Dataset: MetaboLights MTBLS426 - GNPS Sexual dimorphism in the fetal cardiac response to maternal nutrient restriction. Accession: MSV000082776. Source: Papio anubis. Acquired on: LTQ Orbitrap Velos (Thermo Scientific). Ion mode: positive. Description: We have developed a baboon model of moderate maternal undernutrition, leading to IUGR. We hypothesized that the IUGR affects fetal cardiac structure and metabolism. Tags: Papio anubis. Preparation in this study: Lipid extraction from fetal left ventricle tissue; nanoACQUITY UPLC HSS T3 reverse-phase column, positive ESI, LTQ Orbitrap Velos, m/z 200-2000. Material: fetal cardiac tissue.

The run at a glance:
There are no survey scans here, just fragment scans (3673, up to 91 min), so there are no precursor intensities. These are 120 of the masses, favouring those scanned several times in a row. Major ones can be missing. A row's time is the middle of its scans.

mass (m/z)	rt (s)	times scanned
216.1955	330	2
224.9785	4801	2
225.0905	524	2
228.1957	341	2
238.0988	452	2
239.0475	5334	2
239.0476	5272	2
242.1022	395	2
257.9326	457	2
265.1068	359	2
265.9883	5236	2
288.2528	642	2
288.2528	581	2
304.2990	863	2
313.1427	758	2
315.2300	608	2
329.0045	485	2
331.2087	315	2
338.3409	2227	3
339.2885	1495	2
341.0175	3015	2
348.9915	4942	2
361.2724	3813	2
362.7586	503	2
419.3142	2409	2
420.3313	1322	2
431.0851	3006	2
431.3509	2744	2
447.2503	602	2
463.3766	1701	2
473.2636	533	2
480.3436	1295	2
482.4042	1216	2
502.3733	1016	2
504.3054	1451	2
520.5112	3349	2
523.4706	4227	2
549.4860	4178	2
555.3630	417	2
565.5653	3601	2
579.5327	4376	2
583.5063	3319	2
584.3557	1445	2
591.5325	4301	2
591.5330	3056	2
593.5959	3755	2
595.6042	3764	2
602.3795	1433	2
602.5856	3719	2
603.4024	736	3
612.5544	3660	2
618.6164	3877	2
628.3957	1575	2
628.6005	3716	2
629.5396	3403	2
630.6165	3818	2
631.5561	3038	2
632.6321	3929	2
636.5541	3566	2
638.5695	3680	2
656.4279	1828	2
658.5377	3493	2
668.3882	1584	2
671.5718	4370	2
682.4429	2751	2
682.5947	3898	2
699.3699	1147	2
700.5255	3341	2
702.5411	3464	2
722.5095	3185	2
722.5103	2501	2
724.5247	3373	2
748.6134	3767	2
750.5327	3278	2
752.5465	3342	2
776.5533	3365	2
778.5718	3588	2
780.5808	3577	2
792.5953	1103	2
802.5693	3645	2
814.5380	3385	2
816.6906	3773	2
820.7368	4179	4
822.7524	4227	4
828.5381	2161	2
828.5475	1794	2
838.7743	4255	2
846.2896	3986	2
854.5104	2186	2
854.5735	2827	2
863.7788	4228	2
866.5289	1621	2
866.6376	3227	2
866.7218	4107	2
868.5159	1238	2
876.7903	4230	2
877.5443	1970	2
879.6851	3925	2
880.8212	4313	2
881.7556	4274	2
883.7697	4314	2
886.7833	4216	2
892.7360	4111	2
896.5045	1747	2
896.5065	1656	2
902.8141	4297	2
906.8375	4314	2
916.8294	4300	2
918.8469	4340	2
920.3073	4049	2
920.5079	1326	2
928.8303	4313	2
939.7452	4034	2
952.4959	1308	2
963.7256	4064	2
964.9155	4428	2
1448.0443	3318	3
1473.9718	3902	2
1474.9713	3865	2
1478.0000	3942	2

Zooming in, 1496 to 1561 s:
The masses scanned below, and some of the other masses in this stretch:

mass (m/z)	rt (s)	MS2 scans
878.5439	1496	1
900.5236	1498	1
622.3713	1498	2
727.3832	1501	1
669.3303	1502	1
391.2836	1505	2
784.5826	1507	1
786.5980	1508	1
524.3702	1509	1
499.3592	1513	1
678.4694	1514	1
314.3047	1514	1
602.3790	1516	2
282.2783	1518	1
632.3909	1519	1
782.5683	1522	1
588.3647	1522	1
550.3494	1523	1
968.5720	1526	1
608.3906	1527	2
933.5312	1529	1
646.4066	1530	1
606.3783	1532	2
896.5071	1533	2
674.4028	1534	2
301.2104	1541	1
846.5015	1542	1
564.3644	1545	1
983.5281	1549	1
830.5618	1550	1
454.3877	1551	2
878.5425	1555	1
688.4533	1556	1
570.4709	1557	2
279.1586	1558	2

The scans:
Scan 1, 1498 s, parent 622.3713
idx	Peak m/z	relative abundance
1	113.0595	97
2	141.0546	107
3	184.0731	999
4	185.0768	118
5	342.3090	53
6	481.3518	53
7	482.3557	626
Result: Ion formula probably C30H57NO10P+. Confidence 0.56.
Annotated peaks: 113.0595 = C6H9O2+; 141.0546 = C7H9O3+; 184.0731 = C5H15NO4P+; 481.3518 = C28H49O6+

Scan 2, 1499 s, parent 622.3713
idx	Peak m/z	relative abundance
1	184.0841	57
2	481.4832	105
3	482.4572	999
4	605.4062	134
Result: Composition C30H57NO10P+; not identified further. This scan alone may not settle the call. Some main peaks are unassigned, so the spectrum may be mixed.

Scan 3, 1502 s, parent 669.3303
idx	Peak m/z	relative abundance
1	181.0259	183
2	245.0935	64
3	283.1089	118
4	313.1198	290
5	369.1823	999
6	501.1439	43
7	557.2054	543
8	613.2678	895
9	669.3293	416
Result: Losses from the precursor: C4H8 to 613.2678. Formula candidates: C34H55O9P2+ 0.15; C41H46N2NaO5+ 0.11.

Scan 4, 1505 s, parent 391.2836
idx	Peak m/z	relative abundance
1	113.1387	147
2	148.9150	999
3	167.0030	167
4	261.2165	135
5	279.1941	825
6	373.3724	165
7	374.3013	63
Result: Ion formula probably C24H39O4+. Some main peaks are unassigned, so the spectrum may be mixed.

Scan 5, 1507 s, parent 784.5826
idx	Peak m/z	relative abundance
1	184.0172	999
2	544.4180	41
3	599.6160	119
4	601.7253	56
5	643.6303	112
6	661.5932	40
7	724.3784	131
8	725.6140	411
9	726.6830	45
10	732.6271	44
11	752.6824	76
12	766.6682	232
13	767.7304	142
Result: Ion formula probably C44H83NO8P+.

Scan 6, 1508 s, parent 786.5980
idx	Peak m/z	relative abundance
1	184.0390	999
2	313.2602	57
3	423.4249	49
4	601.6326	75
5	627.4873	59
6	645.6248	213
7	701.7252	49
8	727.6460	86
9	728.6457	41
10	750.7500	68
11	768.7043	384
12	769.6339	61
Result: Ion formula probably C44H85NO8P+. Confidence 0.63.
Annotated peaks: 184.0390 = C11H6NO2+

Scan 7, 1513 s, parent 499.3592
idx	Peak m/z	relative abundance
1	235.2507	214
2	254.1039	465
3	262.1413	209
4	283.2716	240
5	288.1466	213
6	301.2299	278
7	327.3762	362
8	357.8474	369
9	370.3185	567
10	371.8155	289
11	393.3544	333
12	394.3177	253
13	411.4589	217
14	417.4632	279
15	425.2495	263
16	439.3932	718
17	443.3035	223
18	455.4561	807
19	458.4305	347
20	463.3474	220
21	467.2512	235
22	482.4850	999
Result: Losses from the precursor: C5H7NO3 to 370.3185.

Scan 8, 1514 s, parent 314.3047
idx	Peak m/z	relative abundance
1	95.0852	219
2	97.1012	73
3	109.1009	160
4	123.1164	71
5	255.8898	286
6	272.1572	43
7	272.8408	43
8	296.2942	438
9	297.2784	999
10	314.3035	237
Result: Formula C19H39NO2, ion [M+H]+. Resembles Heptadecanoyl Ethanolamide (CCCCCCCCCCCCCCCCC(=O)NCCO) but not peak for peak; possibly an isomer. In shorthand, NAE 17:0. The spectrum does not place double bonds or branches.
Annotated peaks: 95.0852 = C7H11+; 97.1012 = C7H13+; 109.1009 = C8H13+; 123.1164 = C9H15+; 296.2942 = C19H38NO+; 297.2784 = C19H37O2+; 314.3035 = C19H40NO2+ precursor

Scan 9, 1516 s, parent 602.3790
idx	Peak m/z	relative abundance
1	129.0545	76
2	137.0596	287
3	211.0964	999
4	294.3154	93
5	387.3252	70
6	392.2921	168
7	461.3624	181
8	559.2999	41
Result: Probably PE 26:3, C31H56NO8P, as [M+H]+. Confidence 0.88.
Annotated peaks: 129.0545 = C6H9O3+; 137.0596 = C8H9O2+; 211.0964 = C11H15O4+; 294.3154 = C20H40N+; 387.3252 = C26H43O2+; 392.2921 = C20H43NO4P+; 461.3624 = C29H49O4+

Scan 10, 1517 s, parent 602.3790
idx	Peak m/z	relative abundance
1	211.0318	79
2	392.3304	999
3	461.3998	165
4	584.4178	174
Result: Probably PE 26:3, C31H56NO8P, as [M+H]+. This scan alone may not settle the call. Confidence 0.82.
Annotated peaks: 461.3998 = C30H53O3+

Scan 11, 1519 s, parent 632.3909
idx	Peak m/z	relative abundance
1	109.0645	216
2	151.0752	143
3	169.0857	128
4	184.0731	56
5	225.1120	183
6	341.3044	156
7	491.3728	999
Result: Composition C32H59NO9P+; not identified further. Confidence 0.92. Likely class: Glycerophospholipids.
Annotated peaks: 109.0645 = C7H9O+; 151.0752 = C9H11O2+; 169.0857 = C9H13O3+; 184.0731 = C5H15NO4P+; 225.1120 = C12H17O4+; 341.3044 = C21H41O3+; 491.3728 = C30H51O5+

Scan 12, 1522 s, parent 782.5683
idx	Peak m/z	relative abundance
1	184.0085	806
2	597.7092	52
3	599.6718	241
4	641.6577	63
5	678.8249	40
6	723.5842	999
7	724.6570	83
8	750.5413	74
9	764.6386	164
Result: Ion formula probably C44H81NO8P+. Some main peaks are unassigned, so the spectrum may be mixed.

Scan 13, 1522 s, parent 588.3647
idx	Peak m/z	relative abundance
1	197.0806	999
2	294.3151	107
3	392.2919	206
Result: Formula candidates: C30H55NO8P+ 0.58. If right, neutral C30H54NO8P, [M+H]+. Under C30H55NO8P+: fragments: 392.2919 C20H43NO4P+, 294.3151 C20H40N+, 197.0806 C10H13O4+.

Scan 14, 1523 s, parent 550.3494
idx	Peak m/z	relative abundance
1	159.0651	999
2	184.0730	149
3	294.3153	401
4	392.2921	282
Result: [M+H]+ of C27H52NO8P; a weak lead is CCCCCCCCCCCCC=COCC(COP(=O)(O)OCCNC(=O)CCCCC)OC(C)=O or something close to it. Confidence 0.51.
Annotated peaks: 159.0651 = C7H11O4+; 184.0730 = C5H15NO4P+; 294.3153 = C20H40N+; 392.2921 = C20H43NO4P+

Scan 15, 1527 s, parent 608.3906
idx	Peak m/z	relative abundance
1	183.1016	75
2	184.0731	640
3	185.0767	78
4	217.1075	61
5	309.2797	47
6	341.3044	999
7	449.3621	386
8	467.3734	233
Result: Ion formula probably C30H59NO9P+. Confidence 0.66.
Annotated peaks: 183.1016 = C10H15O3+; 184.0731 = C5H15NO4P+; 217.1075 = C10H17O5+; 309.2797 = C20H37O2+; 341.3044 = C21H41O3+; 449.3621 = C28H49O4+; 467.3734 = C28H51O5+

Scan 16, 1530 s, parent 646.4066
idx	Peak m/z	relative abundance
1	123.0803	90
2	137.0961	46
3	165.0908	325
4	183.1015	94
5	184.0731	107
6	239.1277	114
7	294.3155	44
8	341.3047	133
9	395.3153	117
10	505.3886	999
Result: Ion formula probably C33H61NO9P+. Confidence 0.77.
Annotated peaks: 123.0803 = C8H11O+; 137.0961 = C9H13O+; 165.0908 = C10H13O2+; 183.1015 = C10H15O3+; 184.0731 = C5H15NO4P+; 239.1277 = C13H19O4+; 294.3155 = C20H40N+; 341.3047 = C21H41O3+; 395.3153 = C24H43O4+; 505.3886 = C31H53O5+

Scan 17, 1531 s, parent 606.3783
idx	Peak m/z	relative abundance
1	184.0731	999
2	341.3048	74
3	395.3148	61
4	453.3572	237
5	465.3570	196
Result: Formula candidates: C37H52NO6+ 0.44.

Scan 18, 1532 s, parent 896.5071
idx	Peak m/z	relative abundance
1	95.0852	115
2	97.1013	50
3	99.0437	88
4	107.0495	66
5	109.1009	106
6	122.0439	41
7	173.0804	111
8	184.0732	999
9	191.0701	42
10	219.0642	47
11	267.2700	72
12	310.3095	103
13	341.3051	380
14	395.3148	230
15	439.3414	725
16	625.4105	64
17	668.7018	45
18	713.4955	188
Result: Low-mass fragments fit 109.1009 C8H13+, 107.0495 C7H7O+, 95.0852 C7H11+.

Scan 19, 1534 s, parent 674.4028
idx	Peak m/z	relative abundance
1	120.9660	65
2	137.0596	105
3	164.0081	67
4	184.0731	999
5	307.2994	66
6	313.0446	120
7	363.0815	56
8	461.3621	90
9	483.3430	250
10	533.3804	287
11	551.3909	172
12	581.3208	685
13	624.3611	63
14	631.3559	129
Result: Ion formula probably C34H61NO10P+. Confidence 0.69.
Annotated peaks: 137.0596 = C8H9O2+; 184.0731 = C5H15NO4P+; 307.2994 = C21H39O+; 461.3621 = C29H49O4+; 483.3430 = C24H52O7P+; 533.3804 = C32H53O6+; 551.3909 = C32H55O7+; 581.3208 = C31H50O8P+

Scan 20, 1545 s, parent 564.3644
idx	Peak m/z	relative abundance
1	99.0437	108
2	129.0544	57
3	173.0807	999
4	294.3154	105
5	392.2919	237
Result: Ion formula probably C28H55NO8P+.
Annotated peaks: 99.0437 = C5H7O2+; 129.0544 = C6H9O3+; 173.0807 = C8H13O4+; 294.3154 = C20H40N+; 392.2919 = C20H43NO4P+

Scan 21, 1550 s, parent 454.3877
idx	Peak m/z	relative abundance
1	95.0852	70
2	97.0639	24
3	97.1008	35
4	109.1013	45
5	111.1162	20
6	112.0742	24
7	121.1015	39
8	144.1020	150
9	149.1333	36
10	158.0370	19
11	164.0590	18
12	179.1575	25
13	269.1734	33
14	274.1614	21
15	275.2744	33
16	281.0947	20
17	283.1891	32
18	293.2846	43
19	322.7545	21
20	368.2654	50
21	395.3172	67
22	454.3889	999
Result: Composition C27H52NO4+; not identified further. Confidence 0.93.
Annotated peaks: 95.0852 = C7H11+; 97.0639 = C6H9O+; 97.1008 = C7H13+; 109.1013 = C8H13+; 111.1162 = C8H15+; 121.1015 = C9H13+; 144.1020 = C7H14NO2+; 149.1333 = C11H17+; 269.1734 = C15H25O4+; 275.2744 = C20H35+; 283.1891 = C16H27O4+; 293.2846 = C20H37O+; 395.3172 = C24H43O4+; 454.3889 = C27H52NO4+ precursor

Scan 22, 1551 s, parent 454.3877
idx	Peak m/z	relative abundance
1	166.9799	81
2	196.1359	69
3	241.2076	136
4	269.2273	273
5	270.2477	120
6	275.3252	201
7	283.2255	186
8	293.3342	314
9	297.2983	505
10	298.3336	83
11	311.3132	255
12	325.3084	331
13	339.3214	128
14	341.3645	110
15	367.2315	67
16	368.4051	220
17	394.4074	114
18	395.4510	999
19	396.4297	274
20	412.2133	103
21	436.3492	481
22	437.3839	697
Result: Ion formula probably C27H52NO4+. Some main peaks are unassigned, so the spectrum may be mixed.

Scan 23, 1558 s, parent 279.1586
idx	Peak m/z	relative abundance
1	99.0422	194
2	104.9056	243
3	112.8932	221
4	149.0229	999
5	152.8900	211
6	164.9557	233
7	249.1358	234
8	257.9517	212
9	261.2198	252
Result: Likely formula C16H22O4 ([M+H]+, ion C16H23O4+).

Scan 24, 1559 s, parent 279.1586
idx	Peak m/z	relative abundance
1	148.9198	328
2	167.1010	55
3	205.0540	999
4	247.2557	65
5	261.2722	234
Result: Composition C16H23O4+; not identified further. This scan alone may not settle the call. Some main peaks are unassigned, so the spectrum may be mixed.

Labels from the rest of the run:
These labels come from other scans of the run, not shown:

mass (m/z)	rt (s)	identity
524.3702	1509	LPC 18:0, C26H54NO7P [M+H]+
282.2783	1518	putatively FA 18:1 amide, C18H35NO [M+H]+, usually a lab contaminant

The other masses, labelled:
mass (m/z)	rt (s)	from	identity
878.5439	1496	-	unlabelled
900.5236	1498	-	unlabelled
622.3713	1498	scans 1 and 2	tentatively C30H57NO10P+
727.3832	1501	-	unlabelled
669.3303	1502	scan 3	unlabelled
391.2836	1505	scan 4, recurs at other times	tentatively C24H39O4+ (the spectrum may be mixed) (perhaps background, or a peak's tail)
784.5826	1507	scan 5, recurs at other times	tentatively C44H83NO8P+ (perhaps background, or a peak's tail)
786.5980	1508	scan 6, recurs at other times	tentatively C44H85NO8P+ (perhaps background, or a peak's tail)
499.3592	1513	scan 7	unlabelled
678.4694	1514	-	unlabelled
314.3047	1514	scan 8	tentatively Heptadecanoyl Ethanolamide or an isomer, C19H39NO2 [M+H]+
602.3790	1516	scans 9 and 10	likely PE 26:3, C31H56NO8P [M+H]+
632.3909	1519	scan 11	C32H59NO9P+
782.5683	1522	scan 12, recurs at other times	tentatively C44H81NO8P+ (the spectrum may be mixed) (perhaps background, or a peak's tail)
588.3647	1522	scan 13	unlabelled
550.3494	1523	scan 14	tentatively CCCCCCCCCCCCC=COCC(COP(=O)(O)OCCNC(=O)CCCCC)OC(C)=O or an isomer, C27H52NO8P [M+H]+
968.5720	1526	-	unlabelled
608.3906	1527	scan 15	tentatively C30H59NO9P+
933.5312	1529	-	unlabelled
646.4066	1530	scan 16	tentatively C33H61NO9P+
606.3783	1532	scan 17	unlabelled
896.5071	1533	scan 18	unlabelled
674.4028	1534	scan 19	tentatively C34H61NO10P+
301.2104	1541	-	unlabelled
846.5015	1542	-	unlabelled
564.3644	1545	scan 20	tentatively C28H55NO8P+
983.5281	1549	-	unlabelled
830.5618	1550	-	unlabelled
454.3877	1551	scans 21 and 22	C27H52NO4+
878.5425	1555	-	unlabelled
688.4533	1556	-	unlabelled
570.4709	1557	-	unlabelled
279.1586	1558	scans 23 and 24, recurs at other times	probably C16H22O4 [M+H]+ (perhaps background, or a peak's tail)